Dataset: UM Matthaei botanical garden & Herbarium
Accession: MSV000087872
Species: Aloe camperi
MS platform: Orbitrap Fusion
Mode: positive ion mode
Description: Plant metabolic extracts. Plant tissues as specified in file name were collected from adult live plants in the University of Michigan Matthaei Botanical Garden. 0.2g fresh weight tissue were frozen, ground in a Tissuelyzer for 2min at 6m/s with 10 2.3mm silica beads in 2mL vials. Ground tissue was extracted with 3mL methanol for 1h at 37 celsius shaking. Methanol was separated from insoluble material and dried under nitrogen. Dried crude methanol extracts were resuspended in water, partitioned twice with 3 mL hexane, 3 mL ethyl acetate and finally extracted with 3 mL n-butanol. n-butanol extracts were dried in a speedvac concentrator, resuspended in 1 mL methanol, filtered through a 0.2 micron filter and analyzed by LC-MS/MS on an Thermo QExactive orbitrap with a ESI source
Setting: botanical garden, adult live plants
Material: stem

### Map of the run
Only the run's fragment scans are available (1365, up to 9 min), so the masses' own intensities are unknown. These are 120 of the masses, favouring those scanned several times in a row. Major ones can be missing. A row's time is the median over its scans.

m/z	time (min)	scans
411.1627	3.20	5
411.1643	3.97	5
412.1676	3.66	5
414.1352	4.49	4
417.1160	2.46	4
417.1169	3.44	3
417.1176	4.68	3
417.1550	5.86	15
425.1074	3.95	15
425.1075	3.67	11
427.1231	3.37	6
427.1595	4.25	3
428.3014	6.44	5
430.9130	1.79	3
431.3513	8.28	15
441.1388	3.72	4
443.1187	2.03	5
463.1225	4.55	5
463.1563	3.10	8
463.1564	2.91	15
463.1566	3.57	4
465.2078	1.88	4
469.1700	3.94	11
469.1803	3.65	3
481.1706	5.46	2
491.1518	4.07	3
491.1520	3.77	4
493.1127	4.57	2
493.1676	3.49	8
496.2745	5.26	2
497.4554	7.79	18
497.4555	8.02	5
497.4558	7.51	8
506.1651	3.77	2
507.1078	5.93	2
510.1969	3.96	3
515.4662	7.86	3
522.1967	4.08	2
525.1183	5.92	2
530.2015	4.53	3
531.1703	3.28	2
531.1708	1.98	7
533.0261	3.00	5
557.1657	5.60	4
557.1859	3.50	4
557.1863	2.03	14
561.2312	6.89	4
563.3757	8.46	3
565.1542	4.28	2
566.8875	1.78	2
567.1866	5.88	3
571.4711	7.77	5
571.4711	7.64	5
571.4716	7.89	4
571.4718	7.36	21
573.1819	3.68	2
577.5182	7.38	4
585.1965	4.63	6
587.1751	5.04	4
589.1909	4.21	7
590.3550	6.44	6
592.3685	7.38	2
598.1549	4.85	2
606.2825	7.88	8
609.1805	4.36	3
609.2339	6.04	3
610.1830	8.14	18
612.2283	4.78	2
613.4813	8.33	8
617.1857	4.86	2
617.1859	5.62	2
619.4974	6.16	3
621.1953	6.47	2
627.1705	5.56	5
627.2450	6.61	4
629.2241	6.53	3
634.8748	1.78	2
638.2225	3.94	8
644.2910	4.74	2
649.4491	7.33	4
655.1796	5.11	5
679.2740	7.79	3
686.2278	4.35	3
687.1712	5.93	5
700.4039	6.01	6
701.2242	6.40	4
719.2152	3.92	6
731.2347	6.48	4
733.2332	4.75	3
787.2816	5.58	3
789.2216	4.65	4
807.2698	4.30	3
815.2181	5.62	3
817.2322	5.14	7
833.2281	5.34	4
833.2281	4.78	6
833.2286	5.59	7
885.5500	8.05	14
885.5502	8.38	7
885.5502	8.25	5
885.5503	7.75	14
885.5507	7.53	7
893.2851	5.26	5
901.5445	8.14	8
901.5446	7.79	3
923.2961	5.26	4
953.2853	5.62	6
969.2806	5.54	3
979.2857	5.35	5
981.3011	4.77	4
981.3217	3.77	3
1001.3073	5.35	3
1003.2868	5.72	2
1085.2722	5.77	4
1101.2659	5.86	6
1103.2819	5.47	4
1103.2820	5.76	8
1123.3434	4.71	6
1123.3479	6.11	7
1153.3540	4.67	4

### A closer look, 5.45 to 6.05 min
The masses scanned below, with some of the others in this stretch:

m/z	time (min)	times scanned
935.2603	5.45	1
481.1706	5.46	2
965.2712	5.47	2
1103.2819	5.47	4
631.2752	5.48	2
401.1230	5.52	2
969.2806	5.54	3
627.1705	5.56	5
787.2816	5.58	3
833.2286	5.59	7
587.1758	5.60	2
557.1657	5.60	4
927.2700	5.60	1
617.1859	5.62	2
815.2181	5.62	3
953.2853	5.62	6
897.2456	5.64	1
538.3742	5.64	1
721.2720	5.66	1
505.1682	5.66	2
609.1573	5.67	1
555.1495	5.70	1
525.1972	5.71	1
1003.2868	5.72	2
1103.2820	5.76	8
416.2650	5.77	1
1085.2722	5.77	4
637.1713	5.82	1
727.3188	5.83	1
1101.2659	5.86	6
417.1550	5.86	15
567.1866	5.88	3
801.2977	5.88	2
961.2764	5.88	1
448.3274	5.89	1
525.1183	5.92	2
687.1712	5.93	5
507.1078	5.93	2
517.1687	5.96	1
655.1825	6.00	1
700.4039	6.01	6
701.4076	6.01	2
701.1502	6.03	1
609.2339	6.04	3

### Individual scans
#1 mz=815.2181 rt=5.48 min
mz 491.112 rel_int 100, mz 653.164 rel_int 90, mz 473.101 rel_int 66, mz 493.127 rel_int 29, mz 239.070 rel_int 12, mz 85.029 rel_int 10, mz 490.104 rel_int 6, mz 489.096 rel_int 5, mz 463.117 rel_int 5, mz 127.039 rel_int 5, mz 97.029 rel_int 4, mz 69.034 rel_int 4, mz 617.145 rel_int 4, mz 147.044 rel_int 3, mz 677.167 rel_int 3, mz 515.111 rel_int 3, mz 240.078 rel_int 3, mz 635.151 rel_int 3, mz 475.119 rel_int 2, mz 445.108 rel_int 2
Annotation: Best ion formula, uncertain: C42H39O17+. Another ion of the same compound would help confirm this. (p = 0.89).
Peak formulas, by exact mass: 85.029 C4H5O2+; 127.039 C6H7O3+; 239.070 C15H11O3+; 463.117 C29H19O6+; 473.101 C30H17O6+; 489.096 C30H17O7+; 491.112 C30H19O7+; 493.127 C30H21O7+; 653.164 C36H29O12+

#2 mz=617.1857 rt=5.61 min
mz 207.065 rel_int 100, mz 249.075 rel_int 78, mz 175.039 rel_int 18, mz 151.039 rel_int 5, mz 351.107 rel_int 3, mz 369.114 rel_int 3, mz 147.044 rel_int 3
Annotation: Likely formula C30H32O14 ([M+H]+, ion C30H33O14+). (p = 0.93). Class: Cinnamic acids and derivatives.
Chance of each structure for C30H32O14 [M+H]+: 19% COc1cc(-c2c(C)cc(O)cc2OC2OC(COC(=O)C=Cc3cc(OC)c(O)c(OC)c3)C(O)C(O)C2O)oc(=O)c1 (in silico); 81% not listed
Peak formulas, by exact mass: 151.039 C8H7O3+; 175.039 C10H7O3+; 207.065 C11H11O4+; 249.075 C13H13O5+

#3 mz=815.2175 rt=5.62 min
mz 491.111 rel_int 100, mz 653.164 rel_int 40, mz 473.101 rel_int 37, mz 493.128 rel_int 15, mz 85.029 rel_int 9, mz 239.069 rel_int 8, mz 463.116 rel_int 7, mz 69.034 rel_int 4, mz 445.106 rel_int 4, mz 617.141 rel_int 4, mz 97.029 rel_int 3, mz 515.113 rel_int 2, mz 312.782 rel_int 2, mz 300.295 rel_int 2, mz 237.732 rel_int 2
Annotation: Best ion formula, uncertain: C42H39O17+. Another ion of the same compound would help confirm this. (p = 0.84).
Peak formulas, by exact mass: 69.034 C4H5O+; 85.029 C4H5O2+; 239.069 C15H11O3+; 463.116 C29H19O6+; 473.101 C30H17O6+; 491.111 C30H19O7+; 493.128 C30H21O7+; 653.164 C36H29O12+

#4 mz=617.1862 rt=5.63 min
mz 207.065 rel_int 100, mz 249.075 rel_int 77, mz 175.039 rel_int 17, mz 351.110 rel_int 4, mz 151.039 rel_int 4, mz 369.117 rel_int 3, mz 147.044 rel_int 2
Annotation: Likely formula C30H32O14 ([M+H]+, ion C30H33O14+). (p = 0.93). Class: Cinnamic acids and derivatives.
Chance of each structure for C30H32O14 [M+H]+: 19% COc1cc(-c2c(C)cc(O)cc2OC2OC(COC(=O)C=Cc3cc(OC)c(O)c(OC)c3)C(O)C(O)C2O)oc(=O)c1 (in silico); 81% not listed
Peak formulas, by exact mass: 175.039 C10H7O3+; 207.065 C11H11O4+; 249.075 C13H13O5+

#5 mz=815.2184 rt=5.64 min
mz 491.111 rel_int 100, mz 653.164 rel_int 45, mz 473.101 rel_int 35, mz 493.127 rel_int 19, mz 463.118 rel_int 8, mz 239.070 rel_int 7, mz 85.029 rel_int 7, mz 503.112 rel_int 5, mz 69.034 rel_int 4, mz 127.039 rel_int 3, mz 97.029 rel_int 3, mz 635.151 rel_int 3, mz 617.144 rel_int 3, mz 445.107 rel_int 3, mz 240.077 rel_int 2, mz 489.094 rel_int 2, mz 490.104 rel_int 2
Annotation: The ion is C42H39O17+. Another ion of the same compound would help confirm this. (p = 0.92).
Peak formulas, by exact mass: 85.029 C4H5O2+; 239.070 C15H11O3+; 463.118 C29H19O6+; 473.101 C30H17O6+; 491.111 C30H19O7+; 493.127 C30H21O7+; 503.112 C31H19O7+; 653.164 C36H29O12+

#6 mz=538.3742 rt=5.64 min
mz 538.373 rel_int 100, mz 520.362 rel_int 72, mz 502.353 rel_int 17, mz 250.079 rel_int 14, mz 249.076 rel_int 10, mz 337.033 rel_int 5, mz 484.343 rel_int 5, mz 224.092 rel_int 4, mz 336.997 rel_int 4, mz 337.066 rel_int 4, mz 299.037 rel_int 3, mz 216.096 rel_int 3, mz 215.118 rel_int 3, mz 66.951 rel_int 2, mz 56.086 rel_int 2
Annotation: Best ion formula, uncertain: C30H52NO7+. This scan alone may not settle the call. (p = 0.73).
Peak formulas, by exact mass: 224.092 C11H14NO4+; 249.076 C13H13O5+; 484.343 C30H46NO4+ (loss of 3 H2O); 502.353 C30H48NO5+ (loss of 2 H2O); 520.362 C30H50NO6+ (loss of H2O); 538.373 C30H52NO7+ (precursor)

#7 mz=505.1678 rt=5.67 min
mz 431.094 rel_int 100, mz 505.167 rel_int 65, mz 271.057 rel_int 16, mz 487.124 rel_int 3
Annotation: Formula candidates: C23H30NaO11+ 0.56. If right, neutral C23H30O11, [M+Na]+. If C23H30NaO11+: assigned ions: 431.094 C19H20NaO10+, 271.057 C13H12NaO5+.

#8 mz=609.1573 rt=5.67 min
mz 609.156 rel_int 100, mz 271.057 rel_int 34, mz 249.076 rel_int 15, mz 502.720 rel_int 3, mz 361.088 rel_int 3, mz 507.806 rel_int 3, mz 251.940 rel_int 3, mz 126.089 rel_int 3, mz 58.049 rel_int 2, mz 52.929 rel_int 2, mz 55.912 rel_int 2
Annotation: Best ion formula, uncertain: C29H30NaO13+. (p = 0.81).
Chance of each structure for C29H30O13 [M+Na]+: 14% COc1cc(-c2c(C)cc(O)cc2OC2OC(COC(=O)C=Cc3ccc(O)c(OC)c3)C(O)C(O)C2O)oc(=O)c1; 86% not listed
Peak formulas, by exact mass: 249.076 C13H13O5+; 271.057 C13H12NaO5+; 361.088 C16H18NaO8+; 609.156 C29H30NaO13+ (precursor)

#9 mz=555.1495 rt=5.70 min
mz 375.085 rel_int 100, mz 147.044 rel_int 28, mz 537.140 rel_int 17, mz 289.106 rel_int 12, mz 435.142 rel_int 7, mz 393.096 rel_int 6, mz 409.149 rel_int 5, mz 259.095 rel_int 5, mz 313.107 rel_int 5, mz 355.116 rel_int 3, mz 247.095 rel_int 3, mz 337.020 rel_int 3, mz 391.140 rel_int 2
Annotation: Likely formula C28H26O12 ([M+H]+, ion C28H27O12+). This scan alone may not settle the call. (p = 0.73).
Peak formulas, by exact mass: 147.044 C9H7O2+; 259.095 C15H15O4+; 289.106 C16H17O5+; 313.107 C18H17O5+; 375.085 C22H15O6+; 393.096 C22H17O7+; 537.140 C28H25O11+ (loss of H2O)

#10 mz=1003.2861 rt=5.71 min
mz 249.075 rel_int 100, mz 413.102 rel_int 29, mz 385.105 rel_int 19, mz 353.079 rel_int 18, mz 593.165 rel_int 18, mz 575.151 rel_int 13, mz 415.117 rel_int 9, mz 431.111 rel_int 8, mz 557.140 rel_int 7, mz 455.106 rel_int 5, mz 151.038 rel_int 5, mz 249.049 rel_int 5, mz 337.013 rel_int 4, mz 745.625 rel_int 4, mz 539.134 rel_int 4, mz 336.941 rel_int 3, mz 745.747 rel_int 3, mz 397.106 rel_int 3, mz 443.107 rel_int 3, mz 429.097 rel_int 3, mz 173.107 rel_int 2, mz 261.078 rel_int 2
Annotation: Likely formula C24H26O11 ([2M+Na]+, ion C48H52NaO22+). Another ion of the same compound would help confirm this. (p = 0.80).
Peak formulas, by exact mass: 151.038 C8H7O3+; 249.075 C13H13O5+; 385.105 C22H18NaO5+; 431.111 C23H20NaO7+; 557.140 C29H26NaO10+; 575.151 C29H28NaO11+

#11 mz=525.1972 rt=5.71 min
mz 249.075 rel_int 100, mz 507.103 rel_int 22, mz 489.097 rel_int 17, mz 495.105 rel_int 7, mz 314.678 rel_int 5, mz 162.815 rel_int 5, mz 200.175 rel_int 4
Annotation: Best ion formula, uncertain: C23H34NaO12+. This scan alone may not settle the call. (p = 0.62).
Peak formulas, by exact mass: 249.075 C13H13O5+

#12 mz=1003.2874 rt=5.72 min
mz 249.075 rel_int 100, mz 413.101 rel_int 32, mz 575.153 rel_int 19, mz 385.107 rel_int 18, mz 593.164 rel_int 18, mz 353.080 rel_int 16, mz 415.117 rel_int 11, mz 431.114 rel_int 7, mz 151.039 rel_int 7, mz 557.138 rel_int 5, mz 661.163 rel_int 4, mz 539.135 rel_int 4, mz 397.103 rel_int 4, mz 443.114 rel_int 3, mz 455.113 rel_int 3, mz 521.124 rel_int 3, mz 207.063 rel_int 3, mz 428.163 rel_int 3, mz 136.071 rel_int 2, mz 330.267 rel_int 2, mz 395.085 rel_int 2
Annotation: Likely formula C24H26O11 ([2M+Na]+, ion C48H52NaO22+). Another ion of the same compound would help confirm this. (p = 0.71).
Peak formulas, by exact mass: 151.039 C8H7O3+; 249.075 C13H13O5+; 431.114 C25H19O7+; 557.138 C20H29O18+; 661.163 C27H33O19+

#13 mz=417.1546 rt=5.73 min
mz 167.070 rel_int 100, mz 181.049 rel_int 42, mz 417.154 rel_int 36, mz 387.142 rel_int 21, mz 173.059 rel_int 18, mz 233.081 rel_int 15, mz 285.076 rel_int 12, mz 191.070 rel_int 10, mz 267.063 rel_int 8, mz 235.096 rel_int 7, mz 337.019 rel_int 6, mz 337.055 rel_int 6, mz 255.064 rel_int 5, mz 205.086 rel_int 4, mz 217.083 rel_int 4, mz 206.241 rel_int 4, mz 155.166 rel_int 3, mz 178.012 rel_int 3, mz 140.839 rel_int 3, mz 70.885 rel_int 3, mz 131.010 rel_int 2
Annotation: Tentatively Ciwujiatone, COc1cc(C(=O)C2COC(c3cc(OC)c(O)c(OC)c3)C2CO)cc(OC)c1O (C22H26O9, [M+H-H2O]+). (p = 0.58). Class: Furanoid lignans.
Chance of each structure for C22H26O9 [M+H-H2O]+: 58% Ciwujiatone, COc1cc(C(=O)C2COC(c3cc(OC)c(O)c(OC)c3)C2CO)cc(OC)c1O; 3% COc1cc(C2OCC3C2COC3(O)c2cc(OC)c(O)c(OC)c2)cc(OC)c1O (in silico); 39% not listed
Peak formulas, by exact mass: 167.070 C9H11O3+; 173.059 C11H9O2+; 181.049 C9H9O4+; 191.070 C11H11O3+; 233.081 C13H13O4+; 235.096 C13H15O4+; 285.076 C16H13O5+; 387.142 C21H23O7+ (loss of CH2O); 417.154 C22H25O8+ (precursor)

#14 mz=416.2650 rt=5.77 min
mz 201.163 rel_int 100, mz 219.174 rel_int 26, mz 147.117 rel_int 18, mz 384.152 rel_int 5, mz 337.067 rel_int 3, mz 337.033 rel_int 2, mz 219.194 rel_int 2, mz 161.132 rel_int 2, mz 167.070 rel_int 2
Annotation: Likely formula C21H34O7 ([M+NH4]+, ion C21H38NO7+). (p = 0.96). Class: Prenol lipids.
Peak formulas, by exact mass: 147.117 C11H15+; 201.163 C15H21+; 219.174 C15H23O+

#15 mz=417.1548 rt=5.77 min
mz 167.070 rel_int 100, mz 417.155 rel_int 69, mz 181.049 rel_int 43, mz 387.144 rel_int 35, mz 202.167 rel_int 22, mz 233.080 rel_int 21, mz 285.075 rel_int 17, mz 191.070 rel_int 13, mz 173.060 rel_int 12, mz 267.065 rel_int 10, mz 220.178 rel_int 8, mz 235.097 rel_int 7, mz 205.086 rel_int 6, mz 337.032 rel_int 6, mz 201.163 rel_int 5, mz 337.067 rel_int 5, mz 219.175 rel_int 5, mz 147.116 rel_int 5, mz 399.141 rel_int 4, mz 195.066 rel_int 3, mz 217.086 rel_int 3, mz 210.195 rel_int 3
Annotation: Tentatively Ciwujiatone, COc1cc(C(=O)C2COC(c3cc(OC)c(O)c(OC)c3)C2CO)cc(OC)c1O (C22H26O9, [M+H-H2O]+). (p = 0.56). Class: Furanoid lignans.
Chance of each structure for C22H26O9 [M+H-H2O]+: 56% Ciwujiatone, COc1cc(C(=O)C2COC(c3cc(OC)c(O)c(OC)c3)C2CO)cc(OC)c1O; 3% COc1cc(C2OCC3C2COC3(O)c2cc(OC)c(O)c(OC)c2)cc(OC)c1O (in silico); 41% not listed
Peak formulas, by exact mass: 147.116 C11H15+; 167.070 C9H11O3+; 173.060 C11H9O2+; 181.049 C9H9O4+; 191.070 C11H11O3+; 201.163 C15H21+; 205.086 C12H13O3+; 233.080 C13H13O4+; 235.097 C13H15O4+; 267.065 C16H11O4+; 285.075 C16H13O5+; 387.144 C21H23O7+ (loss of CH2O); 417.155 C22H25O8+ (precursor)

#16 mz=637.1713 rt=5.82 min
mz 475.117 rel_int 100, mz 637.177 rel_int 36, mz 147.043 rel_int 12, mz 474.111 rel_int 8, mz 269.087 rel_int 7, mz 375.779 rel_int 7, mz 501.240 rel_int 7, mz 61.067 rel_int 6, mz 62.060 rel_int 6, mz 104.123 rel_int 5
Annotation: Losses from the precursor: C6H10O5 to 475.117. Low-mass fragments fit 62.060 C2H8NO+.

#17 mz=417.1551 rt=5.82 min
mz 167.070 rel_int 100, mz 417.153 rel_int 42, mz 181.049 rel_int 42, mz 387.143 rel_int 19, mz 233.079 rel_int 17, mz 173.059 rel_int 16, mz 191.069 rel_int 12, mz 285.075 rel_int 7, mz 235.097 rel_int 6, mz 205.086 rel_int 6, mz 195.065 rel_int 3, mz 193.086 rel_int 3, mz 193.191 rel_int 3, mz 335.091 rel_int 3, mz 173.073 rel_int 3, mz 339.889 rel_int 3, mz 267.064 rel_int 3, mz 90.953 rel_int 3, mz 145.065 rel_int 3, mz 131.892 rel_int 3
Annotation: Tentatively Ciwujiatone, COc1cc(C(=O)C2COC(c3cc(OC)c(O)c(OC)c3)C2CO)cc(OC)c1O (C22H26O9, [M+H-H2O]+). (p = 0.59). Class: Furanoid lignans.
Chance of each structure for C22H26O9 [M+H-H2O]+: 59% Ciwujiatone, COc1cc(C(=O)C2COC(c3cc(OC)c(O)c(OC)c3)C2CO)cc(OC)c1O; 3% COc1cc(C2OCC3C2COC3(O)c2cc(OC)c(O)c(OC)c2)cc(OC)c1O (in silico); 38% not listed
Peak formulas, by exact mass: 167.070 C9H11O3+; 173.059 C11H9O2+; 181.049 C9H9O4+; 205.086 C12H13O3+; 235.097 C13H15O4+; 285.075 C16H13O5+; 387.143 C21H23O7+ (loss of CH2O); 417.153 C22H25O8+ (precursor)

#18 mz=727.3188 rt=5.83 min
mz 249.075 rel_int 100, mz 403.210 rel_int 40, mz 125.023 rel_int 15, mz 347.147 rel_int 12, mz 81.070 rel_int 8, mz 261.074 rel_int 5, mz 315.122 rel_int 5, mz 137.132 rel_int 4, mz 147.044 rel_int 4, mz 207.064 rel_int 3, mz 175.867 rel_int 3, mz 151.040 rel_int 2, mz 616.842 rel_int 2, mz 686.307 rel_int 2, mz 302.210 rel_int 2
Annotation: Best ion formula, uncertain: C35H51O16+. (p = 0.58).
Peak formulas, by exact mass: 81.070 C6H9+; 125.023 C6H5O3+; 137.132 C10H17+; 249.075 C13H13O5+; 315.122 C18H19O5+; 403.210 C23H31O6+

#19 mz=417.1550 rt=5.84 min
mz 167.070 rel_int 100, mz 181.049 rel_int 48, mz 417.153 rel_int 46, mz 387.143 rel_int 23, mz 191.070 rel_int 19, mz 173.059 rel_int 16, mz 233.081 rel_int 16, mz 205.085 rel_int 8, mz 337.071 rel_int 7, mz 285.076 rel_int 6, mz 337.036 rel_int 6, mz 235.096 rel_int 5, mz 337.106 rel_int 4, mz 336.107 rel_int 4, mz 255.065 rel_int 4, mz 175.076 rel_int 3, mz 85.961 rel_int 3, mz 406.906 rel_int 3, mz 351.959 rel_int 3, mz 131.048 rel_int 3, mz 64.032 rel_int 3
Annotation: Tentatively Ciwujiatone, COc1cc(C(=O)C2COC(c3cc(OC)c(O)c(OC)c3)C2CO)cc(OC)c1O (C22H26O9, [M+H-H2O]+). (p = 0.59). Class: Furanoid lignans.
Chance of each structure for C22H26O9 [M+H-H2O]+: 59% Ciwujiatone, COc1cc(C(=O)C2COC(c3cc(OC)c(O)c(OC)c3)C2CO)cc(OC)c1O; 3% COc1cc(C2OCC3C2COC3(O)c2cc(OC)c(O)c(OC)c2)cc(OC)c1O (in silico); 38% not listed
Peak formulas, by exact mass: 167.070 C9H11O3+; 173.059 C11H9O2+; 181.049 C9H9O4+; 191.070 C11H11O3+; 205.085 C12H13O3+; 233.081 C13H13O4+; 235.096 C13H15O4+; 285.076 C16H13O5+; 337.071 C19H13O6+; 337.106 C20H17O5+; 387.143 C21H23O7+ (loss of CH2O); 417.153 C22H25O8+ (precursor)

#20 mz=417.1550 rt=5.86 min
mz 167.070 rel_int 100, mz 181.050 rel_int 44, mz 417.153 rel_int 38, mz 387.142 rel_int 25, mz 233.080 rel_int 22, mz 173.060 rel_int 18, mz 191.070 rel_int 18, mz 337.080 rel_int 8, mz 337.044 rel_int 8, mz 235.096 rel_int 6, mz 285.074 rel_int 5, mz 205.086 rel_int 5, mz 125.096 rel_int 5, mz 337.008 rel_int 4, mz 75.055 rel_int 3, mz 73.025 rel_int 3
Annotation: Tentatively Ciwujiatone, COc1cc(C(=O)C2COC(c3cc(OC)c(O)c(OC)c3)C2CO)cc(OC)c1O (C22H26O9, [M+H-H2O]+). (p = 0.59). Class: Furanoid lignans.
Chance of each structure for C22H26O9 [M+H-H2O]+: 59% Ciwujiatone, COc1cc(C(=O)C2COC(c3cc(OC)c(O)c(OC)c3)C2CO)cc(OC)c1O; 3% COc1cc(C2OCC3C2COC3(O)c2cc(OC)c(O)c(OC)c2)cc(OC)c1O (in silico); 38% not listed
Peak formulas, by exact mass: 125.096 C8H13O+; 167.070 C9H11O3+; 173.060 C11H9O2+; 181.050 C9H9O4+; 191.070 C11H11O3+; 205.086 C12H13O3+; 233.080 C13H13O4+; 235.096 C13H15O4+; 417.153 C22H25O8+ (precursor)

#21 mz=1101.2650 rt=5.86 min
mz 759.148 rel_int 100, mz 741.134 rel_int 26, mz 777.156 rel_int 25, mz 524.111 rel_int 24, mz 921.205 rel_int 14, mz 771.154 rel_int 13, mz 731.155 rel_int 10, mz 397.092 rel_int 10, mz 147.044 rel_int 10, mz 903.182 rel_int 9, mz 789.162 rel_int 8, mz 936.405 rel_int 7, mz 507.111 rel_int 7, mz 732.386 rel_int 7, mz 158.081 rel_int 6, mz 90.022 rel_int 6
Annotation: Losses from the precursor: C6H12O6 to 921.205. Low-mass fragments fit 158.081 C7H12NO3+.

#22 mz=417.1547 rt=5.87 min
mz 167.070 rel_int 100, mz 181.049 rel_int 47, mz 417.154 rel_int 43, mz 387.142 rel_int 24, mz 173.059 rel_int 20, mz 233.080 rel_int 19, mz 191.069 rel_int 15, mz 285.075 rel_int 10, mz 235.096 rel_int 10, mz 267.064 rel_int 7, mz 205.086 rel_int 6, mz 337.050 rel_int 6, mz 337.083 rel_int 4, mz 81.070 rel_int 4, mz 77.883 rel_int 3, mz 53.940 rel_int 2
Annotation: Tentatively Ciwujiatone, COc1cc(C(=O)C2COC(c3cc(OC)c(O)c(OC)c3)C2CO)cc(OC)c1O (C22H26O9, [M+H-H2O]+). (p = 0.59). Class: Furanoid lignans.
Chance of each structure for C22H26O9 [M+H-H2O]+: 59% Ciwujiatone, COc1cc(C(=O)C2COC(c3cc(OC)c(O)c(OC)c3)C2CO)cc(OC)c1O; 3% COc1cc(C2OCC3C2COC3(O)c2cc(OC)c(O)c(OC)c2)cc(OC)c1O (in silico); 38% not listed
Peak formulas, by exact mass: 167.070 C9H11O3+; 173.059 C11H9O2+; 181.049 C9H9O4+; 205.086 C12H13O3+; 233.080 C13H13O4+; 235.096 C13H15O4+; 267.064 C16H11O4+; 285.075 C16H13O5+; 387.142 C21H23O7+ (loss of CH2O); 417.154 C22H25O8+ (precursor)

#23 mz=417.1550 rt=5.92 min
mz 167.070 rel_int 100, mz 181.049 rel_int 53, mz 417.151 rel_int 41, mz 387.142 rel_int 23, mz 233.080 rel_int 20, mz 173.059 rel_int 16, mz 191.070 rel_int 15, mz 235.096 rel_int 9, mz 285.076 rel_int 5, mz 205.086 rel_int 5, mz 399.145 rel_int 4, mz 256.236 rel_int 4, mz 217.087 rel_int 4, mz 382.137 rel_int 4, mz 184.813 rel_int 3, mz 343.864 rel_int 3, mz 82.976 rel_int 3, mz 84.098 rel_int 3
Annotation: Tentatively Ciwujiatone, COc1cc(C(=O)C2COC(c3cc(OC)c(O)c(OC)c3)C2CO)cc(OC)c1O (C22H26O9, [M+H-H2O]+). (p = 0.59). Class: Furanoid lignans.
Chance of each structure for C22H26O9 [M+H-H2O]+: 59% Ciwujiatone, COc1cc(C(=O)C2COC(c3cc(OC)c(O)c(OC)c3)C2CO)cc(OC)c1O; 3% COc1cc(C2OCC3C2COC3(O)c2cc(OC)c(O)c(OC)c2)cc(OC)c1O (in silico); 38% not listed
Peak formulas, by exact mass: 167.070 C9H11O3+; 173.059 C11H9O2+; 181.049 C9H9O4+; 191.070 C11H11O3+; 205.086 C12H13O3+; 233.080 C13H13O4+; 235.096 C13H15O4+; 285.076 C16H13O5+; 399.145 C22H23O7+ (loss of H2O); 417.151 C22H25O8+ (precursor)

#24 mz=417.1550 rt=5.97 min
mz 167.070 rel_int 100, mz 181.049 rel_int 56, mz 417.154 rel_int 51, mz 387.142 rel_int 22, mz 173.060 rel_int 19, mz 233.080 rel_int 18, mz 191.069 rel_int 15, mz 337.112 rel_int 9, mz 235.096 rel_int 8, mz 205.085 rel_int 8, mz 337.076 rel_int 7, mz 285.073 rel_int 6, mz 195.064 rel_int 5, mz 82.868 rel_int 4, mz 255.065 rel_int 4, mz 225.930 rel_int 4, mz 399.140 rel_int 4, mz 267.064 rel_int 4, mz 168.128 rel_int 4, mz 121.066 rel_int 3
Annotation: Tentatively Ciwujiatone, COc1cc(C(=O)C2COC(c3cc(OC)c(O)c(OC)c3)C2CO)cc(OC)c1O (C22H26O9, [M+H-H2O]+). (p = 0.59). Class: Furanoid lignans.
Chance of each structure for C22H26O9 [M+H-H2O]+: 59% Ciwujiatone, COc1cc(C(=O)C2COC(c3cc(OC)c(O)c(OC)c3)C2CO)cc(OC)c1O; 3% COc1cc(C2OCC3C2COC3(O)c2cc(OC)c(O)c(OC)c2)cc(OC)c1O (in silico); 38% not listed
Peak formulas, by exact mass: 167.070 C9H11O3+; 173.060 C11H9O2+; 181.049 C9H9O4+; 191.069 C11H11O3+; 205.085 C12H13O3+; 233.080 C13H13O4+; 235.096 C13H15O4+; 417.154 C22H25O8+ (precursor)

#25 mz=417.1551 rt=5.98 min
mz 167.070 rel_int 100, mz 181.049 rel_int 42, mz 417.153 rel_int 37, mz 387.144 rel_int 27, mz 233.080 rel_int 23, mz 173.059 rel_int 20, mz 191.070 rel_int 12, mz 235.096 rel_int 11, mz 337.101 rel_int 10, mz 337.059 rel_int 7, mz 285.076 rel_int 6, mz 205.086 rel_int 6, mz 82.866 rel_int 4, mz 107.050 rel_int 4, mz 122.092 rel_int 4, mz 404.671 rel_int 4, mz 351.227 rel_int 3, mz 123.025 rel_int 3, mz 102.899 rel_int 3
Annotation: Tentatively Ciwujiatone, COc1cc(C(=O)C2COC(c3cc(OC)c(O)c(OC)c3)C2CO)cc(OC)c1O (C22H26O9, [M+H-H2O]+). (p = 0.59). Class: Furanoid lignans.
Chance of each structure for C22H26O9 [M+H-H2O]+: 59% Ciwujiatone, COc1cc(C(=O)C2COC(c3cc(OC)c(O)c(OC)c3)C2CO)cc(OC)c1O; 3% COc1cc(C2OCC3C2COC3(O)c2cc(OC)c(O)c(OC)c2)cc(OC)c1O (in silico); 38% not listed
Peak formulas, by exact mass: 167.070 C9H11O3+; 173.059 C11H9O2+; 181.049 C9H9O4+; 191.070 C11H11O3+; 205.086 C12H13O3+; 233.080 C13H13O4+; 235.096 C13H15O4+; 285.076 C16H13O5+; 387.144 C21H23O7+ (loss of CH2O); 417.153 C22H25O8+ (precursor)

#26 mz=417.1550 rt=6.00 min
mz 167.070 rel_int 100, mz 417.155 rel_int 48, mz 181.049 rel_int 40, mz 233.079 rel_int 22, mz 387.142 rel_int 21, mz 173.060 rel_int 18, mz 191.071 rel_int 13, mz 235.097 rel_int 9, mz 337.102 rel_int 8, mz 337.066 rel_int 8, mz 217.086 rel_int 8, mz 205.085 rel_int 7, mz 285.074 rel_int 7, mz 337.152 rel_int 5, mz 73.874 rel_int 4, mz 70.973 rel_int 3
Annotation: Tentatively Ciwujiatone, COc1cc(C(=O)C2COC(c3cc(OC)c(O)c(OC)c3)C2CO)cc(OC)c1O (C22H26O9, [M+H-H2O]+). (p = 0.59). Class: Furanoid lignans.
Chance of each structure for C22H26O9 [M+H-H2O]+: 59% Ciwujiatone, COc1cc(C(=O)C2COC(c3cc(OC)c(O)c(OC)c3)C2CO)cc(OC)c1O; 3% COc1cc(C2OCC3C2COC3(O)c2cc(OC)c(O)c(OC)c2)cc(OC)c1O (in silico); 38% not listed
Peak formulas, by exact mass: 167.070 C9H11O3+; 173.060 C11H9O2+; 181.049 C9H9O4+; 191.071 C11H11O3+; 217.086 C13H13O3+; 235.097 C13H15O4+; 417.155 C22H25O8+ (precursor)

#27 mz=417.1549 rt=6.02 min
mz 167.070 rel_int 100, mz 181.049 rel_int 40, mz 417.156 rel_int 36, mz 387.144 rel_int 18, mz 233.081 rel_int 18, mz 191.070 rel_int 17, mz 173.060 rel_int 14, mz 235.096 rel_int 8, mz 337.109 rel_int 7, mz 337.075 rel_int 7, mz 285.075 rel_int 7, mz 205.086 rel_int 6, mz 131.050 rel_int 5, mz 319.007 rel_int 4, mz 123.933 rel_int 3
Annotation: Tentatively Ciwujiatone, COc1cc(C(=O)C2COC(c3cc(OC)c(O)c(OC)c3)C2CO)cc(OC)c1O (C22H26O9, [M+H-H2O]+). (p = 0.59). Class: Furanoid lignans.
Chance of each structure for C22H26O9 [M+H-H2O]+: 59% Ciwujiatone, COc1cc(C(=O)C2COC(c3cc(OC)c(O)c(OC)c3)C2CO)cc(OC)c1O; 3% COc1cc(C2OCC3C2COC3(O)c2cc(OC)c(O)c(OC)c2)cc(OC)c1O (in silico); 38% not listed
Peak formulas, by exact mass: 131.050 C9H7O+; 167.070 C9H11O3+; 173.060 C11H9O2+; 181.049 C9H9O4+; 191.070 C11H11O3+; 205.086 C12H13O3+; 233.081 C13H13O4+; 235.096 C13H15O4+; 285.075 C16H13O5+; 337.109 C20H17O5+; 387.144 C21H23O7+ (loss of CH2O); 417.156 C22H25O8+ (precursor)

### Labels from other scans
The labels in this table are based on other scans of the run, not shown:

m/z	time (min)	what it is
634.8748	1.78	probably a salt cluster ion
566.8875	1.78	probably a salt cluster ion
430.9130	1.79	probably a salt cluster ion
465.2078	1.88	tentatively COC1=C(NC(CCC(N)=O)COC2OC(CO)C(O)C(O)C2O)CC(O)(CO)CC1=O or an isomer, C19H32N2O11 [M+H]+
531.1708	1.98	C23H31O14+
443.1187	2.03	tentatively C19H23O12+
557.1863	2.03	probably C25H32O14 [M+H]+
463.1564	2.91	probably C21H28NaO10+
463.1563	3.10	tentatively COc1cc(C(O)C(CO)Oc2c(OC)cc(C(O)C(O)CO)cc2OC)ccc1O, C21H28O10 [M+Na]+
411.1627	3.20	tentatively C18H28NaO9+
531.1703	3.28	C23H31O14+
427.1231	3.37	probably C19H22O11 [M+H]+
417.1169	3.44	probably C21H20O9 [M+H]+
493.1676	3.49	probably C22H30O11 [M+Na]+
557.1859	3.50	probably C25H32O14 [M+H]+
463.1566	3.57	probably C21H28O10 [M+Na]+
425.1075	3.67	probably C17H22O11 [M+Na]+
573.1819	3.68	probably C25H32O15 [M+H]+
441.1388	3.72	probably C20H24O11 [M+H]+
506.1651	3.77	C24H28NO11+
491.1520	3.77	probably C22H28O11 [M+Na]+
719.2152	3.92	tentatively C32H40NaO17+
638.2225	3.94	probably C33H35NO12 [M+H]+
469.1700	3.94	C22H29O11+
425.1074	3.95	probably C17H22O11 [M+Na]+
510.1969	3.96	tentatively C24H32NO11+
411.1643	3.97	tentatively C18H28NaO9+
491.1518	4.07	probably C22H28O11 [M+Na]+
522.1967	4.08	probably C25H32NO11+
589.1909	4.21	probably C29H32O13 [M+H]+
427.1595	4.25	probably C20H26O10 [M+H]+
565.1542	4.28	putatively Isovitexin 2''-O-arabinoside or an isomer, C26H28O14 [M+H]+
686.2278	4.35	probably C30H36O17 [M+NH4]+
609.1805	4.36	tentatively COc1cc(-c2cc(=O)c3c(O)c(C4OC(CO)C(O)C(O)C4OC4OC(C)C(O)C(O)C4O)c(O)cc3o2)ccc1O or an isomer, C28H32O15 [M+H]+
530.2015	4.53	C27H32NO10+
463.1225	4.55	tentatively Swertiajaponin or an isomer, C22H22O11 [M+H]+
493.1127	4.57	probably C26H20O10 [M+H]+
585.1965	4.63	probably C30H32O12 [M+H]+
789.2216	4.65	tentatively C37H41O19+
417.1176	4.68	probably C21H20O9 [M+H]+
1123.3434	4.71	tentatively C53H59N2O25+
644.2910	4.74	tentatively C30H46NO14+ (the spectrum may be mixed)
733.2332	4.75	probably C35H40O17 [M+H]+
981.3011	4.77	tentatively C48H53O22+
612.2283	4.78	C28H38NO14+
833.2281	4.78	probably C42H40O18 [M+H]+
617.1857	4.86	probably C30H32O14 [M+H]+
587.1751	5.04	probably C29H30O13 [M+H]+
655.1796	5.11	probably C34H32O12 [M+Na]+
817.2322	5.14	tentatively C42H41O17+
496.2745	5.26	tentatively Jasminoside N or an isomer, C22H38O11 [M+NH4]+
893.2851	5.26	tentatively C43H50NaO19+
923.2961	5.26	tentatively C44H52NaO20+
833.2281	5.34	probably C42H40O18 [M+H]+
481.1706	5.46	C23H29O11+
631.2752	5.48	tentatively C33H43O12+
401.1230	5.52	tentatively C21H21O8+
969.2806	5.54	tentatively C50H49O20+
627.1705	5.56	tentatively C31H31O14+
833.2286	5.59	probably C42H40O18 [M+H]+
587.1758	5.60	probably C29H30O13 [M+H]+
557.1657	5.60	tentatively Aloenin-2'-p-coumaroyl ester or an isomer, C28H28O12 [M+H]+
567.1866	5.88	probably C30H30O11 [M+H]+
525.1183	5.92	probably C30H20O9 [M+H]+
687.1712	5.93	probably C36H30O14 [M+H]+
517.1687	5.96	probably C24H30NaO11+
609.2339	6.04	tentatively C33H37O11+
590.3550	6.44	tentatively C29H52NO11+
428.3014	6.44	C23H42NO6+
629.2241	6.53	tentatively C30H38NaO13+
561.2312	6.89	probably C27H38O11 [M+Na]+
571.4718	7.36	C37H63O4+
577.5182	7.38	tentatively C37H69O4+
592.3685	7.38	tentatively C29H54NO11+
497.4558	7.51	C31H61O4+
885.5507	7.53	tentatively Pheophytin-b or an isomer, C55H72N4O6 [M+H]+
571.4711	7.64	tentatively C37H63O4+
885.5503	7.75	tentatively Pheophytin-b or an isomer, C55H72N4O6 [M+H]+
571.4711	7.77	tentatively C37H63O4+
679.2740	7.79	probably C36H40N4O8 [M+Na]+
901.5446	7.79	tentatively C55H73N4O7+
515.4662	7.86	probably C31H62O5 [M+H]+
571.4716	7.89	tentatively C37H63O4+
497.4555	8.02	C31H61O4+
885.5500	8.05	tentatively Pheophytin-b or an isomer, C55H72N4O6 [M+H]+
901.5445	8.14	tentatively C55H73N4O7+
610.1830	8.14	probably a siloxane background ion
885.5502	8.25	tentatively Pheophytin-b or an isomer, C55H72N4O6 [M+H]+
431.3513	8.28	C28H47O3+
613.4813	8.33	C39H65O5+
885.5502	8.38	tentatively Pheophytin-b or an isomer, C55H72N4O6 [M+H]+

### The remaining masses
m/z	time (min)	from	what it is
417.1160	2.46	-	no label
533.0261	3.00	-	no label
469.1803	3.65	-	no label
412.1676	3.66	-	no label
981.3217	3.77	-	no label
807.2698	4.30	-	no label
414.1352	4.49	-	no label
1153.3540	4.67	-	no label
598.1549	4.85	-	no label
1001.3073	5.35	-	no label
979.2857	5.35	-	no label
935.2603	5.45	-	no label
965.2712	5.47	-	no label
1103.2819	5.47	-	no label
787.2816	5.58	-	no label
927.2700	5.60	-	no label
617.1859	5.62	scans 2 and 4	probably C30H32O14 [M+H]+
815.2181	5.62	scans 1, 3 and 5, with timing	probably [M+H-H2O]+ of the molecule that gives 833.2286 (C42H40O18)
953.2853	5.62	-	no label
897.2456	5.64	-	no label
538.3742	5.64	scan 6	tentatively C30H52NO7+
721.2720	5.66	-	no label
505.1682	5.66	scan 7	no label
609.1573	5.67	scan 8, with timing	probably [M+Na]+ of the molecule that gives 587.1758 (C29H30O13)
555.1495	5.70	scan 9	probably C28H26O12 [M+H]+
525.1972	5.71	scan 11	tentatively C23H34NaO12+
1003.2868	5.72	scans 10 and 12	probably C24H26O11 [2M+Na]+
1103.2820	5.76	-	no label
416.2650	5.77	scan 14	probably C21H34O7 [M+NH4]+
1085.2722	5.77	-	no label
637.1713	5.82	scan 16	no label
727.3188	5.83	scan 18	tentatively C35H51O16+
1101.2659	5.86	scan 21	no label
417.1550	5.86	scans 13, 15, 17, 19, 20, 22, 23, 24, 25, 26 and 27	tentatively Ciwujiatone, C22H26O9 [M+H-H2O]+
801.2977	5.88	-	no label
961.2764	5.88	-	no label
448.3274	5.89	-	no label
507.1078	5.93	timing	probably [M+H-H2O]+ of the molecule that gives 525.1183 (C30H20O9)
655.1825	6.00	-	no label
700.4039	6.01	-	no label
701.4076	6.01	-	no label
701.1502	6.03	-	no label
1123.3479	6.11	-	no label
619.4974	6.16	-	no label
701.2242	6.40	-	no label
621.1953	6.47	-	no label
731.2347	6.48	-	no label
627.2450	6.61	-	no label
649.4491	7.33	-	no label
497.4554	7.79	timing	probably [M+H-H2O]+ of the molecule that gives 515.4662 (C31H62O5)
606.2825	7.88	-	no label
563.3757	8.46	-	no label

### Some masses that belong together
- At 5.59 min, 2 masses probably come from one molecule, C42H40O18: 833.2286 [M+H]+ and 815.2181 [M+H-H2O]+.
- At 5.60 min, 2 masses probably come from one molecule, C29H30O13: 587.1758 [M+H]+ and 609.1573 [M+Na]+.
- At 5.92 min, 2 masses probably come from one molecule, C30H20O9: 525.1183 [M+H]+ and 507.1078 [M+H-H2O]+.
- At 7.86 min, 2 masses probably come from one molecule, C31H62O5: 515.4662 [M+H]+ and 497.4554 [M+H-H2O]+.